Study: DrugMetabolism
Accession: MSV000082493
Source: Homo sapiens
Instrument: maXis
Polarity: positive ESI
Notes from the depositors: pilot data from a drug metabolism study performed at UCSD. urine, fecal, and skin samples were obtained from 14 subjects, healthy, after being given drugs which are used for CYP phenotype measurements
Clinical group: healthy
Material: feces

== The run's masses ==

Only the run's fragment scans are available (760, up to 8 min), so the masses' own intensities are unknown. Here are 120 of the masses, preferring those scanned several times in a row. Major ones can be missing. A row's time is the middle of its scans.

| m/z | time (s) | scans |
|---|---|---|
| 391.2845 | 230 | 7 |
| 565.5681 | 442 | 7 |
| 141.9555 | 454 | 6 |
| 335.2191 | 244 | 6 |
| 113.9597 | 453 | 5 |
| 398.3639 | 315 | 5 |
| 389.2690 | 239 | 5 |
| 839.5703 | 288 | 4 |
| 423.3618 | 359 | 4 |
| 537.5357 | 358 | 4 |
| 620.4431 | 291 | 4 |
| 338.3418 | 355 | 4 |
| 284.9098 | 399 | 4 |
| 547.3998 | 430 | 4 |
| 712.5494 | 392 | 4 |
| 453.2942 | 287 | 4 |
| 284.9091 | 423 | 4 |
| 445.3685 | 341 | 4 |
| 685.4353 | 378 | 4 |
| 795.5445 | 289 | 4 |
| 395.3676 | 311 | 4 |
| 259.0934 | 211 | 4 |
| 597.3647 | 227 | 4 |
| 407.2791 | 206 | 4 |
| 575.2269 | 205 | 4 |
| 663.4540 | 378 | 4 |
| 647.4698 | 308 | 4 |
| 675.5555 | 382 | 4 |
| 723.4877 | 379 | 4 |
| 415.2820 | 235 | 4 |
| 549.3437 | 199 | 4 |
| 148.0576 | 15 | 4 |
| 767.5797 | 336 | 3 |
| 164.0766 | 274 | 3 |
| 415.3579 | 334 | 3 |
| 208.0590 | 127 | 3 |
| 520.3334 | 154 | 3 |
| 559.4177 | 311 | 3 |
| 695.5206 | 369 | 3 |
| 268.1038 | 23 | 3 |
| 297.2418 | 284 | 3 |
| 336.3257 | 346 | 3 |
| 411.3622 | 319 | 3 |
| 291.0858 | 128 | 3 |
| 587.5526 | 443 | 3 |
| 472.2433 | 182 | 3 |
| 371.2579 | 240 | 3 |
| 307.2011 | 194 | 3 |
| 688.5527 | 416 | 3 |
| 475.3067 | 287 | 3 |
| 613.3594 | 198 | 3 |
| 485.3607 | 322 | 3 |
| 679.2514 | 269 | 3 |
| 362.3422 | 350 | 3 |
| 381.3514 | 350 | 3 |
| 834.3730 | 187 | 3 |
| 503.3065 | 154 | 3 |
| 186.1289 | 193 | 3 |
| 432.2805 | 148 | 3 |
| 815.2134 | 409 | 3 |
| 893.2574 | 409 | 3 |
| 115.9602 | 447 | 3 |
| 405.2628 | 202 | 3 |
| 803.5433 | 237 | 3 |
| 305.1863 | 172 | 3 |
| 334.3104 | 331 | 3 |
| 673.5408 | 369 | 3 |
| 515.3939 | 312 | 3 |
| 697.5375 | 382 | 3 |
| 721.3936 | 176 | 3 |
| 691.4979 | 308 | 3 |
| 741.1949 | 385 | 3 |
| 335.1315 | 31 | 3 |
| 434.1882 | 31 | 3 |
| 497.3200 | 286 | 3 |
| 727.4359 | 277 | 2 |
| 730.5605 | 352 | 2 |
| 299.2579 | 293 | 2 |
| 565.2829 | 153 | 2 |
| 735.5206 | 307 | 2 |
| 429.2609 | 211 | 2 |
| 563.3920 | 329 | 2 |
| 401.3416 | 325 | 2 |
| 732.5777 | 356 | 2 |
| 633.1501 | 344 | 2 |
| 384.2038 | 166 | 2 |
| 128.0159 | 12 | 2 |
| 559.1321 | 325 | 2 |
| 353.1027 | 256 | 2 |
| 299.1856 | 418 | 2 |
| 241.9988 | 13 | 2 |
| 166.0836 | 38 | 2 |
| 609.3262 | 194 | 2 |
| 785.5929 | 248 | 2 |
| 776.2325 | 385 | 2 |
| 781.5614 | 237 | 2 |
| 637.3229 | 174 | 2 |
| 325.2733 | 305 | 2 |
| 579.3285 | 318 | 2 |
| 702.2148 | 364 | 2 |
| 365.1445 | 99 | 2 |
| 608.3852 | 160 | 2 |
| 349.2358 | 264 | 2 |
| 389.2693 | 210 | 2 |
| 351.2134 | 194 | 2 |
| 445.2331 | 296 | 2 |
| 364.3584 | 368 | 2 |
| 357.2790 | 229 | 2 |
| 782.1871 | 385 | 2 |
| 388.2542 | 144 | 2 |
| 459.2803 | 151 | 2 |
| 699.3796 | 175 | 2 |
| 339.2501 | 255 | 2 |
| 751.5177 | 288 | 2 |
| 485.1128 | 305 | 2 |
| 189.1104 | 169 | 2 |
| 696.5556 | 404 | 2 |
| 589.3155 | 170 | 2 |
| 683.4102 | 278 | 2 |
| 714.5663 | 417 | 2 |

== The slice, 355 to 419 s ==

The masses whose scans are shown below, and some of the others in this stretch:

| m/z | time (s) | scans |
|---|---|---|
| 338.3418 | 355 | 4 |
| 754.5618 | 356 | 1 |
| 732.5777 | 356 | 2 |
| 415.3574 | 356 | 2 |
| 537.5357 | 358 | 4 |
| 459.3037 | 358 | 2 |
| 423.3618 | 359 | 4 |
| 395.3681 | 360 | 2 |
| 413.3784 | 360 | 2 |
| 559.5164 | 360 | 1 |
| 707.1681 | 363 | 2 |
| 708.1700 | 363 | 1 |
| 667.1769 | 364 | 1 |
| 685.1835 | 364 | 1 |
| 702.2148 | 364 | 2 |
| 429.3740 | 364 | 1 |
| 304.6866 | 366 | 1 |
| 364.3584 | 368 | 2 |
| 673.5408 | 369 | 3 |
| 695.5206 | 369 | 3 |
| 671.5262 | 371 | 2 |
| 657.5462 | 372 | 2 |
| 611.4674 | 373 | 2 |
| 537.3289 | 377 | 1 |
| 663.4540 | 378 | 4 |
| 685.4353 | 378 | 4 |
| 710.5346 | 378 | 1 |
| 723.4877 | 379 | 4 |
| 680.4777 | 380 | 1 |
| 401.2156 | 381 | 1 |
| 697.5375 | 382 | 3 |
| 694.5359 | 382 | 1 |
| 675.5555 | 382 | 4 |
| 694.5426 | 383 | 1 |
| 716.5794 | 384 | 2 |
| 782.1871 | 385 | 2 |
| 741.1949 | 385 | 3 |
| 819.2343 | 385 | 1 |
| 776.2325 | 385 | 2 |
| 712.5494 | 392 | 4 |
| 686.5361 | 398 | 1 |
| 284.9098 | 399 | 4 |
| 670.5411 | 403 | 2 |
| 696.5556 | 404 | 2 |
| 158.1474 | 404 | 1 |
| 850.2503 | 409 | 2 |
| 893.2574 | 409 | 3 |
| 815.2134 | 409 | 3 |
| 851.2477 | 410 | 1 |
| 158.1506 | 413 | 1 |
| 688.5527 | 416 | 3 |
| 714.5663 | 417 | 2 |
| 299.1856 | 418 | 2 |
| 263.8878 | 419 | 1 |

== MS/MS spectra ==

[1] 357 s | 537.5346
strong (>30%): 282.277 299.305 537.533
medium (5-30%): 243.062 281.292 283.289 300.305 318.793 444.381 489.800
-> Best ion formula, uncertain: C34H69N2O2+. Estimated probability 0.58.
Chance of each structure for C34H68N2O2 [M+H]+:
  N-[2-(hexadecanoylamino)ethyl]hexadecanamide, CCCCCCCCCCCCCCCC(=O)NCCNC(=O)CCCCCCCCCCCCCCC (0.39)
  none of these (0.61)
Peaks:
  537.533 C34H69N2O2+ (precursor)
  299.305 C18H39N2O+
  282.277 C18H36NO+
  281.292 C18H37N2+

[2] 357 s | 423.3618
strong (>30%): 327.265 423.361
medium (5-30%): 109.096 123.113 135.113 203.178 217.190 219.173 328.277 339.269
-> Best ion formula, uncertain: C30H47O+. Estimated probability 0.59.
Peaks:
  423.361 C30H47O+ (precursor)
  339.269 C24H35O+
  327.265 C23H35O+
  219.173 C15H23O+
  203.178 C15H23+

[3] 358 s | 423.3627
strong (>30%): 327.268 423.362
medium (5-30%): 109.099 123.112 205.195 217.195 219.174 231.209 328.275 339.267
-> C30H47O+; most likely C30H46O as [M+H]+. No structure assigned. Estimated probability 0.82.
Peaks:
  423.362 C30H47O+ (precursor)
  339.267 C24H35O+
  327.268 C23H35O+
  231.209 C17H27+
  219.174 C15H23O+
  217.195 C16H25+
  205.195 C15H25+
  109.099 C8H13+

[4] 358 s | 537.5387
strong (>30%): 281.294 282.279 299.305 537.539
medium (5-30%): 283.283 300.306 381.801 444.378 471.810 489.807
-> [M+H]+ of C34H68N2O2; a weak lead is N-[2-(hexadecanoylamino)ethyl]hexadecanamide, CCCCCCCCCCCCCCCC(=O)NCCNC(=O)CCCCCCCCCCCCCCC or something close to it. Estimated probability 0.63. Class: Fatty Acyls.
Peaks:
  537.539 C34H69N2O2+ (precursor)
  299.305 C18H39N2O+
  282.279 C18H36NO+
  281.294 C18H37N2+

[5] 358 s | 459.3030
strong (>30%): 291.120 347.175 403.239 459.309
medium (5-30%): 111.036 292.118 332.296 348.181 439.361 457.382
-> C28H44O3P+; most likely C28H43O3P as [M+H]+. No structure assigned. Estimated probability 0.89. Class: Benzene and substituted derivatives. This scan alone may not settle the call.
Chance of each structure for C28H43O3P [M+H]+:
  bis(2,4-ditert-butylphenyl) hydrogen phosphite, CC(C)(C)c1ccc(OP(O)Oc2ccc(C(C)(C)C)cc2C(C)(C)C)c(C(C)(C)C)c1 (0.48)
  bis(2,6-ditert-butylphenyl) hydrogen phosphite, CC(C)(C)c1cccc(C(C)(C)C)c1OP(O)Oc1c(C(C)(C)C)cccc1C(C)(C)C (0.03)
  none of these (0.49)
Peaks:
  403.239 C24H36O3P+
  347.175 C20H28O3P+

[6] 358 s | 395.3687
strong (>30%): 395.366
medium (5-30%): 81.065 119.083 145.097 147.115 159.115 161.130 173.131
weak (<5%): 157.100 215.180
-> The ion is C29H47+. This scan alone may not settle the call.

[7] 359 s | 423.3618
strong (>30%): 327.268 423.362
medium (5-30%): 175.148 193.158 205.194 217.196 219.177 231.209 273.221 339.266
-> C30H47O+; most likely C30H46O as [M+H]+. No structure assigned. Estimated probability 0.81.
Peaks:
  423.362 C30H47O+ (precursor)
  339.266 C24H35O+
  327.268 C23H35O+
  273.221 C19H29O+
  231.209 C17H27+
  217.196 C16H25+
  205.194 C15H25+
  193.158 C13H21O+
  175.148 C13H19+

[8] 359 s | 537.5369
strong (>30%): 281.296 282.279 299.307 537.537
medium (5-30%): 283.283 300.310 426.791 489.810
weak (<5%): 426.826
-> [M+H]+ of C34H68N2O2; a weak lead is N-[2-(hexadecanoylamino)ethyl]hexadecanamide, CCCCCCCCCCCCCCCC(=O)NCCNC(=O)CCCCCCCCCCCCCCC or something close to it. Estimated probability 0.65.
Peaks:
  537.537 C34H69N2O2+ (precursor)
  299.307 C18H39N2O+
  282.279 C18H36NO+
  281.296 C18H37N2+

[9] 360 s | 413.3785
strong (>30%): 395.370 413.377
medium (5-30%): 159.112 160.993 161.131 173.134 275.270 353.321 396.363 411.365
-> Best ion formula, uncertain: C29H49O+. Estimated probability 0.80.
Peaks:
  413.377 C29H49O+ (precursor)
  395.370 C29H47+
  353.321 C26H41+
  275.270 C20H35+
  173.134 C13H17+
  161.131 C12H17+

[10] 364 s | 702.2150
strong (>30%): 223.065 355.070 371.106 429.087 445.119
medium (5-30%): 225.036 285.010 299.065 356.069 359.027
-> Likely siloxane background ion. Estimated probability 0.95.

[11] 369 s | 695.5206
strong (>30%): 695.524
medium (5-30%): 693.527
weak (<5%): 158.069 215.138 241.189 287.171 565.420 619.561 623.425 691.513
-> Best ion formula, uncertain: C42H72NaO6+. This ion alone may not settle the call.

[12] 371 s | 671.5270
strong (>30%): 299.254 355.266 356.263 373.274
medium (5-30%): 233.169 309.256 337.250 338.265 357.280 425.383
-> The ion is C42H71O6+. This scan alone may not settle the call.

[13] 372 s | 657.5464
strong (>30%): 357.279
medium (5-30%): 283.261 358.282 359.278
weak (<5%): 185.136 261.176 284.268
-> [M+H]+ of C42H72O5; a weak lead is CCCCCCCCC=CCCCCCCCC(=O)OC1CCC2(C)C(CCC3C2CC(O)C2(C)C(C(C)CCC(=O)O)CCC32)C1 or something close to it. Estimated probability 0.58. Class: Steroids and steroid derivatives.
Chance of each structure for C42H72O5 [M+H]+:
  CCCCCCCCC=CCCCCCCCC(=O)OC1CCC2(C)C(CCC3C2CC(O)C2(C)C(C(C)CCC(=O)O)CCC32)C1 (0.13)
  CCCCCCCCC=CCCCCCCCC(=O)OC1CCC2(C)C(C1)CC(O)C1C2CCC2(C)C(C(C)CCC(=O)O)CCC12 (in silico) (0.06)
  CCCCCCCCC=CCCCCCCCC(=O)OC1CC2CC(O)CCC2(C)C2CCC3(C)C(C(C)CCC(=O)O)CCC3C12 (0.04)
  none of these (0.77)
Peaks:
  359.278 C20H39O5+
  357.279 C24H37O2+
  283.261 C18H35O2+

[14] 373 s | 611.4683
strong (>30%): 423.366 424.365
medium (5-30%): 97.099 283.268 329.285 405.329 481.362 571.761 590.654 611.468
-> Best ion formula, uncertain: C39H63O5+. This scan alone may not settle the call.

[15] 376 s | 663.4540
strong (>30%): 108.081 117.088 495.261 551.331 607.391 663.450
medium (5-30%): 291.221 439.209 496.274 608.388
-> [M+H]+ of C42H63O4P; a weak lead is Tris(2,4-di-tert-butylphenyl)phosphate, CC(C)(C)c1ccc(OP(=O)(Oc2ccc(C(C)(C)C)cc2C(C)(C)C)Oc2ccc(C(C)(C)C)cc2C(C)(C)C)c(C(C)(C)C)c1 or something close to it.

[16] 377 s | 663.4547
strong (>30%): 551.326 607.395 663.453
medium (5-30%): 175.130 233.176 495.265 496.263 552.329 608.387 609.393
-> The ion is C42H64O4P+. This scan alone may not settle the call.

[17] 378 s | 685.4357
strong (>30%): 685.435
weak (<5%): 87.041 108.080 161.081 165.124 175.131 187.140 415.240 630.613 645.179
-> Elutes with scan 15, and together they fit one molecule, C42H63O4P, as [M+H]+ there and [M+Na]+ here. That would make the ion C42H63NaO4P+.

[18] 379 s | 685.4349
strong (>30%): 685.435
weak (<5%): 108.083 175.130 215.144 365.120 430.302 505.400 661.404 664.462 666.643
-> Elutes with scan 15, and the two masses fit one molecule, C42H63O4P, as [M+H]+ there and [M+Na]+ here. The ion is then C42H63NaO4P+.

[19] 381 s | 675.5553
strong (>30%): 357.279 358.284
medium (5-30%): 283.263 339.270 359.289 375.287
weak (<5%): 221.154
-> C42H75O6+; most likely C42H74O6 as [M+H]+. No structure assigned. Estimated probability 0.86. Class: Steroids and steroid derivatives.
Chance of each structure for C42H74O6 [M+H]+:
  CCCCCCC(O)CCCCCCCCCCC(=O)OC1CCC2(C)C(CCC3C2CC(O)C2(C)C(C(C)CCC(=O)O)CCC32)C1 (in silico) (0.08)
  CCCCCCC(O)CCCCCCCCCCC(=O)OC1CCC2(C)C(C1)CC(O)C1C2CCC2(C)C(C(C)CCC(=O)O)CCC12 (in silico) (0.06)
  none of these (0.86)
Peaks:
  375.287 C24H39O3+
  357.279 C24H37O2+
  339.270 C24H35O+
  283.263 C18H35O2+
  221.154 C14H21O2+

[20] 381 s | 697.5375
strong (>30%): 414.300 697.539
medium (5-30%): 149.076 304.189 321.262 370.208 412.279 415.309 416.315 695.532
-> Elutes with scan 19, and together they fit one molecule, C42H74O6, as [M+H]+ there and [M+Na]+ here. The ion is then C42H74NaO6+.

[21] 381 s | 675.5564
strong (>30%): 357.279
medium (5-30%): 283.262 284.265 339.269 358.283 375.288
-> C42H75O6+; most likely C42H74O6 as [M+H]+. No structure assigned. Estimated probability 0.88. Class: Steroids and steroid derivatives.
Chance of each structure for C42H74O6 [M+H]+:
  CCCCCCC(O)CCCCCCCCCCC(=O)OC1CCC2(C)C(CCC3C2CC(O)C2(C)C(C(C)CCC(=O)O)CCC32)C1 (in silico) (0.08)
  CCCCCCC(O)CCCCCCCCCCC(=O)OC1CCC2(C)C(C1)CC(O)C1C2CCC2(C)C(C(C)CCC(=O)O)CCC12 (in silico) (0.06)
  none of these (0.86)
Peaks:
  375.288 C24H39O3+
  357.279 C24H37O2+
  339.269 C24H35O+
  283.262 C18H35O2+

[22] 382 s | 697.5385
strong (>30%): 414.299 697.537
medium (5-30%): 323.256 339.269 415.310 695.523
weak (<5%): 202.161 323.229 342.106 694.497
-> Elutes with scan 19, and the two masses fit one molecule, C42H74O6, as [M+H]+ there and [M+Na]+ here. That would make the ion C42H74NaO6+.
Peaks:
  697.537 C42H74NaO6+ (precursor)
  339.269 C24H35O+

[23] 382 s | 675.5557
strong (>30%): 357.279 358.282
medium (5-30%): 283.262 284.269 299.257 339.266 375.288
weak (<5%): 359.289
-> C42H75O6+; most likely C42H74O6 as [M+H]+. No structure assigned. Estimated probability 0.86.
Chance of each structure for C42H74O6 [M+H]+:
  CCCCCCC(O)CCCCCCCCCCC(=O)OC1CCC2(C)C(CCC3C2CC(O)C2(C)C(C(C)CCC(=O)O)CCC32)C1 (in silico) (0.08)
  CCCCCCC(O)CCCCCCCCCCC(=O)OC1CCC2(C)C(C1)CC(O)C1C2CCC2(C)C(C(C)CCC(=O)O)CCC12 (in silico) (0.06)
  none of these (0.86)
Peaks:
  375.288 C24H39O3+
  357.279 C24H37O2+
  339.266 C24H35O+
  299.257 C18H35O3+
  283.262 C18H35O2+

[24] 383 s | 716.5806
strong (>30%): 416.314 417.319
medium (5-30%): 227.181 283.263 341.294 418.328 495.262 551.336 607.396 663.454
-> Best ion formula, uncertain: C44H78NO6+. Estimated probability 0.53.
Peaks:
  418.328 C26H44NO3+
  417.319 C23H45O6+
  416.314 C26H42NO3+
  283.263 C18H35O2+
  227.181 C17H23+

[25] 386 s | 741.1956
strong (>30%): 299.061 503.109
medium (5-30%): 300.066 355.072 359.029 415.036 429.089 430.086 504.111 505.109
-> Likely siloxane background ion. Estimated probability 0.95.

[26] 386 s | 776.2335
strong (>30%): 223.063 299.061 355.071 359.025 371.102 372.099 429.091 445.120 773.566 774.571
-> Likely siloxane background ion. This scan alone may not settle the call. Estimated probability 0.93.

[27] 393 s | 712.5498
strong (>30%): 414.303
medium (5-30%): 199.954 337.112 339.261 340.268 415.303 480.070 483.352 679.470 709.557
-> The ion is C44H74NO6+. This scan alone may not settle the call.

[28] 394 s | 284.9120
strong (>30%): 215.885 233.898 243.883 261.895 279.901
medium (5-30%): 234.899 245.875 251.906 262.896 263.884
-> Likely inorganic or metal-containing ion. This scan alone may not settle the call. Estimated probability 0.75.

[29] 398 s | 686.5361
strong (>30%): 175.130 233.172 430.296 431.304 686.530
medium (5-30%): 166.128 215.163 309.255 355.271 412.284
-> Best ion formula, uncertain: C42H72NO6+. Estimated probability 0.55.
Peaks:
  686.530 C42H72NO6+ (precursor)
  430.296 C26H40NO4+
  412.284 C26H38NO3+
  309.255 C23H33+
  233.172 C12H25O4+
  215.163 C12H23O3+
  175.130 C9H19O3+

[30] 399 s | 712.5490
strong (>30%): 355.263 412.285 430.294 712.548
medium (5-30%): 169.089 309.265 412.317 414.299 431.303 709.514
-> C44H74NO6+; most likely C44H73NO6 as [M+H]+. No structure assigned. Estimated probability 0.89. Class: Steroids and steroid derivatives. This scan alone may not settle the call.
Chance of each structure for C44H73NO6 [M+H]+:
  CCCCCC=CCC=CCCCCCCCC(=O)OC1CCC2(C)C(CCC3C2CC(O)C2(C)C(C(C)CCC(=O)NCC(=O)O)CCC32)C1 (0.39)
  none of these (0.61)
Peaks:
  712.548 C44H74NO6+ (precursor)
  430.294 C26H40NO4+
  414.299 C26H40NO3+
  412.317 C27H42NO2+
  412.285 C26H38NO3+
  355.263 C24H35O2+

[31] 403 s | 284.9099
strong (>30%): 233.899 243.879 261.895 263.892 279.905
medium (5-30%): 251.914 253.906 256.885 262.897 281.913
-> Likely inorganic or metal-containing ion. Estimated probability 0.80.

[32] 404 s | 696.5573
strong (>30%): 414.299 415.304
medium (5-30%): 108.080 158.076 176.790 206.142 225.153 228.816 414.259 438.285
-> Best ion formula, uncertain: C44H74NO5+. Estimated probability 0.55.
Peaks:
  414.299 C26H40NO3+
  414.259 C25H36NO4+

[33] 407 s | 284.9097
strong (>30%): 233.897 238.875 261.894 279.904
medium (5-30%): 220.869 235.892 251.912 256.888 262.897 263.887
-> Likely inorganic or metal-containing ion. This scan alone may not settle the call. Estimated probability 0.73.

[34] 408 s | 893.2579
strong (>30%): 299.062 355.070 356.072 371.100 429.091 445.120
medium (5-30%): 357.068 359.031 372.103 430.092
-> Likely siloxane background ion. This scan alone may not settle the call. Estimated probability 0.93.

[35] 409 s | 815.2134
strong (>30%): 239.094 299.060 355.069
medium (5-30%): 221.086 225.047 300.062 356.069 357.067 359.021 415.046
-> Likely siloxane background ion. This scan alone may not settle the call. Estimated probability 0.93.

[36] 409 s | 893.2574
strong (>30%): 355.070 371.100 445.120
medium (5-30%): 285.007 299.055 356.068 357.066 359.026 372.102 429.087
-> Likely siloxane background ion. This scan alone may not settle the call. Estimated probability 0.93.

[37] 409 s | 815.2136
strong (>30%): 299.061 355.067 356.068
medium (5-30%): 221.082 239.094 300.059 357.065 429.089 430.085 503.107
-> Likely siloxane background ion. Estimated probability 0.95.

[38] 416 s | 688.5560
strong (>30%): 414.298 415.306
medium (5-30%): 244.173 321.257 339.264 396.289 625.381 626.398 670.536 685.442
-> Best ion formula, uncertain: C42H74NO6+. This scan alone may not settle the call. Estimated probability 0.79.
Chance of each structure for C42H73NO6 [M+H]+:
  CCCCCCCCCCCCCCCC(=O)OC1CCC2(C)C(CCC3C2CC(O)C2(C)C(C(C)CCC(=O)NCC(=O)O)CCC32)C1 (0.10)
  none of these (0.90)
Peaks:
  670.536 C42H72NO5+
  415.306 C23H43O6+
  414.298 C26H40NO3+
  339.264 C24H35O+
  321.257 C24H33+

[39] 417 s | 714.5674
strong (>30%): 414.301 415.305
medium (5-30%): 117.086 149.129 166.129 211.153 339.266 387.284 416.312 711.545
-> Best ion formula, uncertain: C44H76NO6+. Estimated probability 0.57.
Peaks:
  414.301 C26H40NO3+
  387.284 C25H39O3+
  339.266 C24H35O+

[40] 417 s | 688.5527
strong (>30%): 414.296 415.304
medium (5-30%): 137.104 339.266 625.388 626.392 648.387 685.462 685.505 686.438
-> Best ion formula, uncertain: C42H74NO6+. Some main peaks are unassigned, so the spectrum may be mixed.

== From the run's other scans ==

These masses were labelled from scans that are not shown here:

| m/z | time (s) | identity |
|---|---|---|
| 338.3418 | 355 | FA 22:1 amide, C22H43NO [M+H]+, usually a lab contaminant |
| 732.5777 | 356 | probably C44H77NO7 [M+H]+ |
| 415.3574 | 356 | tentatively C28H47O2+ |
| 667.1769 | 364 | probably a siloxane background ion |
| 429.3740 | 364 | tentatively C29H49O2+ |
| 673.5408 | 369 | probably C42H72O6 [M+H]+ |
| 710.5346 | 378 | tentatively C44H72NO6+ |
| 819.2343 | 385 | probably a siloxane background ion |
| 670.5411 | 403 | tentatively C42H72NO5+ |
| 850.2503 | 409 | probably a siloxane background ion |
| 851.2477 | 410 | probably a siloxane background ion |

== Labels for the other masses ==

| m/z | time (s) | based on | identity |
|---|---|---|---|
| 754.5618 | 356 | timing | probably [M+Na]+ of the molecule that gives 732.5777 (C44H77NO7) |
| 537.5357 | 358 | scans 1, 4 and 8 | tentatively N-[2-(hexadecanoylamino)ethyl]hexadecanamide or an isomer, C34H68N2O2 [M+H]+, usually a lab contaminant |
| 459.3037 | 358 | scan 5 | probably C28H43O3P [M+H]+ |
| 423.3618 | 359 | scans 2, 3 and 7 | probably C30H46O [M+H]+ |
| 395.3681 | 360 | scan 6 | probably C29H47+ |
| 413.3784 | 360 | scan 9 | tentatively C29H49O+ |
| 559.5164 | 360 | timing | probably [M+Na]+ of the molecule that gives 537.5357 (tentatively N-[2-(hexadecanoylamino)ethyl]hexadecanamide or an isomer), usually a lab contaminant |
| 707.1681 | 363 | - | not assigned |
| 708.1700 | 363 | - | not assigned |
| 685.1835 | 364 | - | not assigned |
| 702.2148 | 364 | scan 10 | probably a siloxane background ion |
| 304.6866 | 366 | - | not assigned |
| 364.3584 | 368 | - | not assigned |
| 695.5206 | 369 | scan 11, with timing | probably [M+Na]+ of the molecule that gives 673.5408 (C42H72O6) |
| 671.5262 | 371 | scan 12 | probably C42H71O6+ |
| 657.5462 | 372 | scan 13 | tentatively CCCCCCCCC=CCCCCCCCC(=O)OC1CCC2(C)C(CCC3C2CC(O)C2(C)C(C(C)CCC(=O)O)CCC32)C1 or an isomer, C42H72O5 [M+H]+ |
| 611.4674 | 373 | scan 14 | tentatively C39H63O5+ |
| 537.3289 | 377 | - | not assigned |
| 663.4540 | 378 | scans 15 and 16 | tentatively Tris(2,4-di-tert-butylphenyl)phosphate or an isomer, C42H63O4P [M+H]+, usually a lab contaminant |
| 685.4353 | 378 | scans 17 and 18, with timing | probably [M+Na]+ of the molecule that gives 663.4540 (tentatively Tris(2,4-di-tert-butylphenyl)phosphate or an isomer), usually a lab contaminant |
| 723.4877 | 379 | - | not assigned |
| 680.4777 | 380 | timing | probably [M+NH4]+ of the molecule that gives 663.4540 (tentatively Tris(2,4-di-tert-butylphenyl)phosphate or an isomer), usually a lab contaminant |
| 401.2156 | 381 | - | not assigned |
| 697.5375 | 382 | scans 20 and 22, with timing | probably [M+Na]+ of the molecule that gives 675.5555 (C42H74O6) |
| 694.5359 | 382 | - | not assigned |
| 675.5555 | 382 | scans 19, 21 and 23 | probably C42H74O6 [M+H]+ |
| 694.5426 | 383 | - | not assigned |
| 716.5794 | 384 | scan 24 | tentatively C44H78NO6+ |
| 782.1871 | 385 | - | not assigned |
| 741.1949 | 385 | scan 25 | probably a siloxane background ion |
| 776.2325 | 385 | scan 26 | probably a siloxane background ion |
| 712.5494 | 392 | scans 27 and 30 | probably C44H73NO6 [M+H]+ |
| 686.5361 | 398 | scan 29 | tentatively C42H72NO6+ |
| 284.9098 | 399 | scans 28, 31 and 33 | probably an inorganic or metal-containing ion |
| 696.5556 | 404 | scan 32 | tentatively C44H74NO5+ |
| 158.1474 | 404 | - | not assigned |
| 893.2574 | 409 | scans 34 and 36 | probably a siloxane background ion |
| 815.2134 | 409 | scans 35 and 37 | probably a siloxane background ion |
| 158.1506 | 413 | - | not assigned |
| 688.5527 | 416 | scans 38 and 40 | tentatively C42H74NO6+ |
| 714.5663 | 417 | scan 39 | tentatively C44H76NO6+ |
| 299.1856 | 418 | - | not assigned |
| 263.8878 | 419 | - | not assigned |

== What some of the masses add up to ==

- At 356 s, 2 masses probably come from one molecule, C44H77NO7: 732.5777 [M+H]+ and 754.5618 [M+Na]+.
- At 358 s, 2 masses probably come from one molecule, tentatively N-[2-(hexadecanoylamino)ethyl]hexadecanamide or an isomer (C34H68N2O2), usually a lab contaminant: 537.5357 [M+H]+ and 559.5164 [M+Na]+.
- At 369 s, 2 masses probably come from one molecule, C42H72O6: 673.5408 [M+H]+ and 695.5206 [M+Na]+.
- At 378 s, 3 masses probably come from one molecule, tentatively Tris(2,4-di-tert-butylphenyl)phosphate or an isomer (C42H63O4P), usually a lab contaminant: 663.4540 [M+H]+, 685.4353 [M+Na]+ and 680.4777 [M+NH4]+.
- At 382 s, 2 masses probably come from one molecule, C42H74O6: 675.5555 [M+H]+ and 697.5375 [M+Na]+.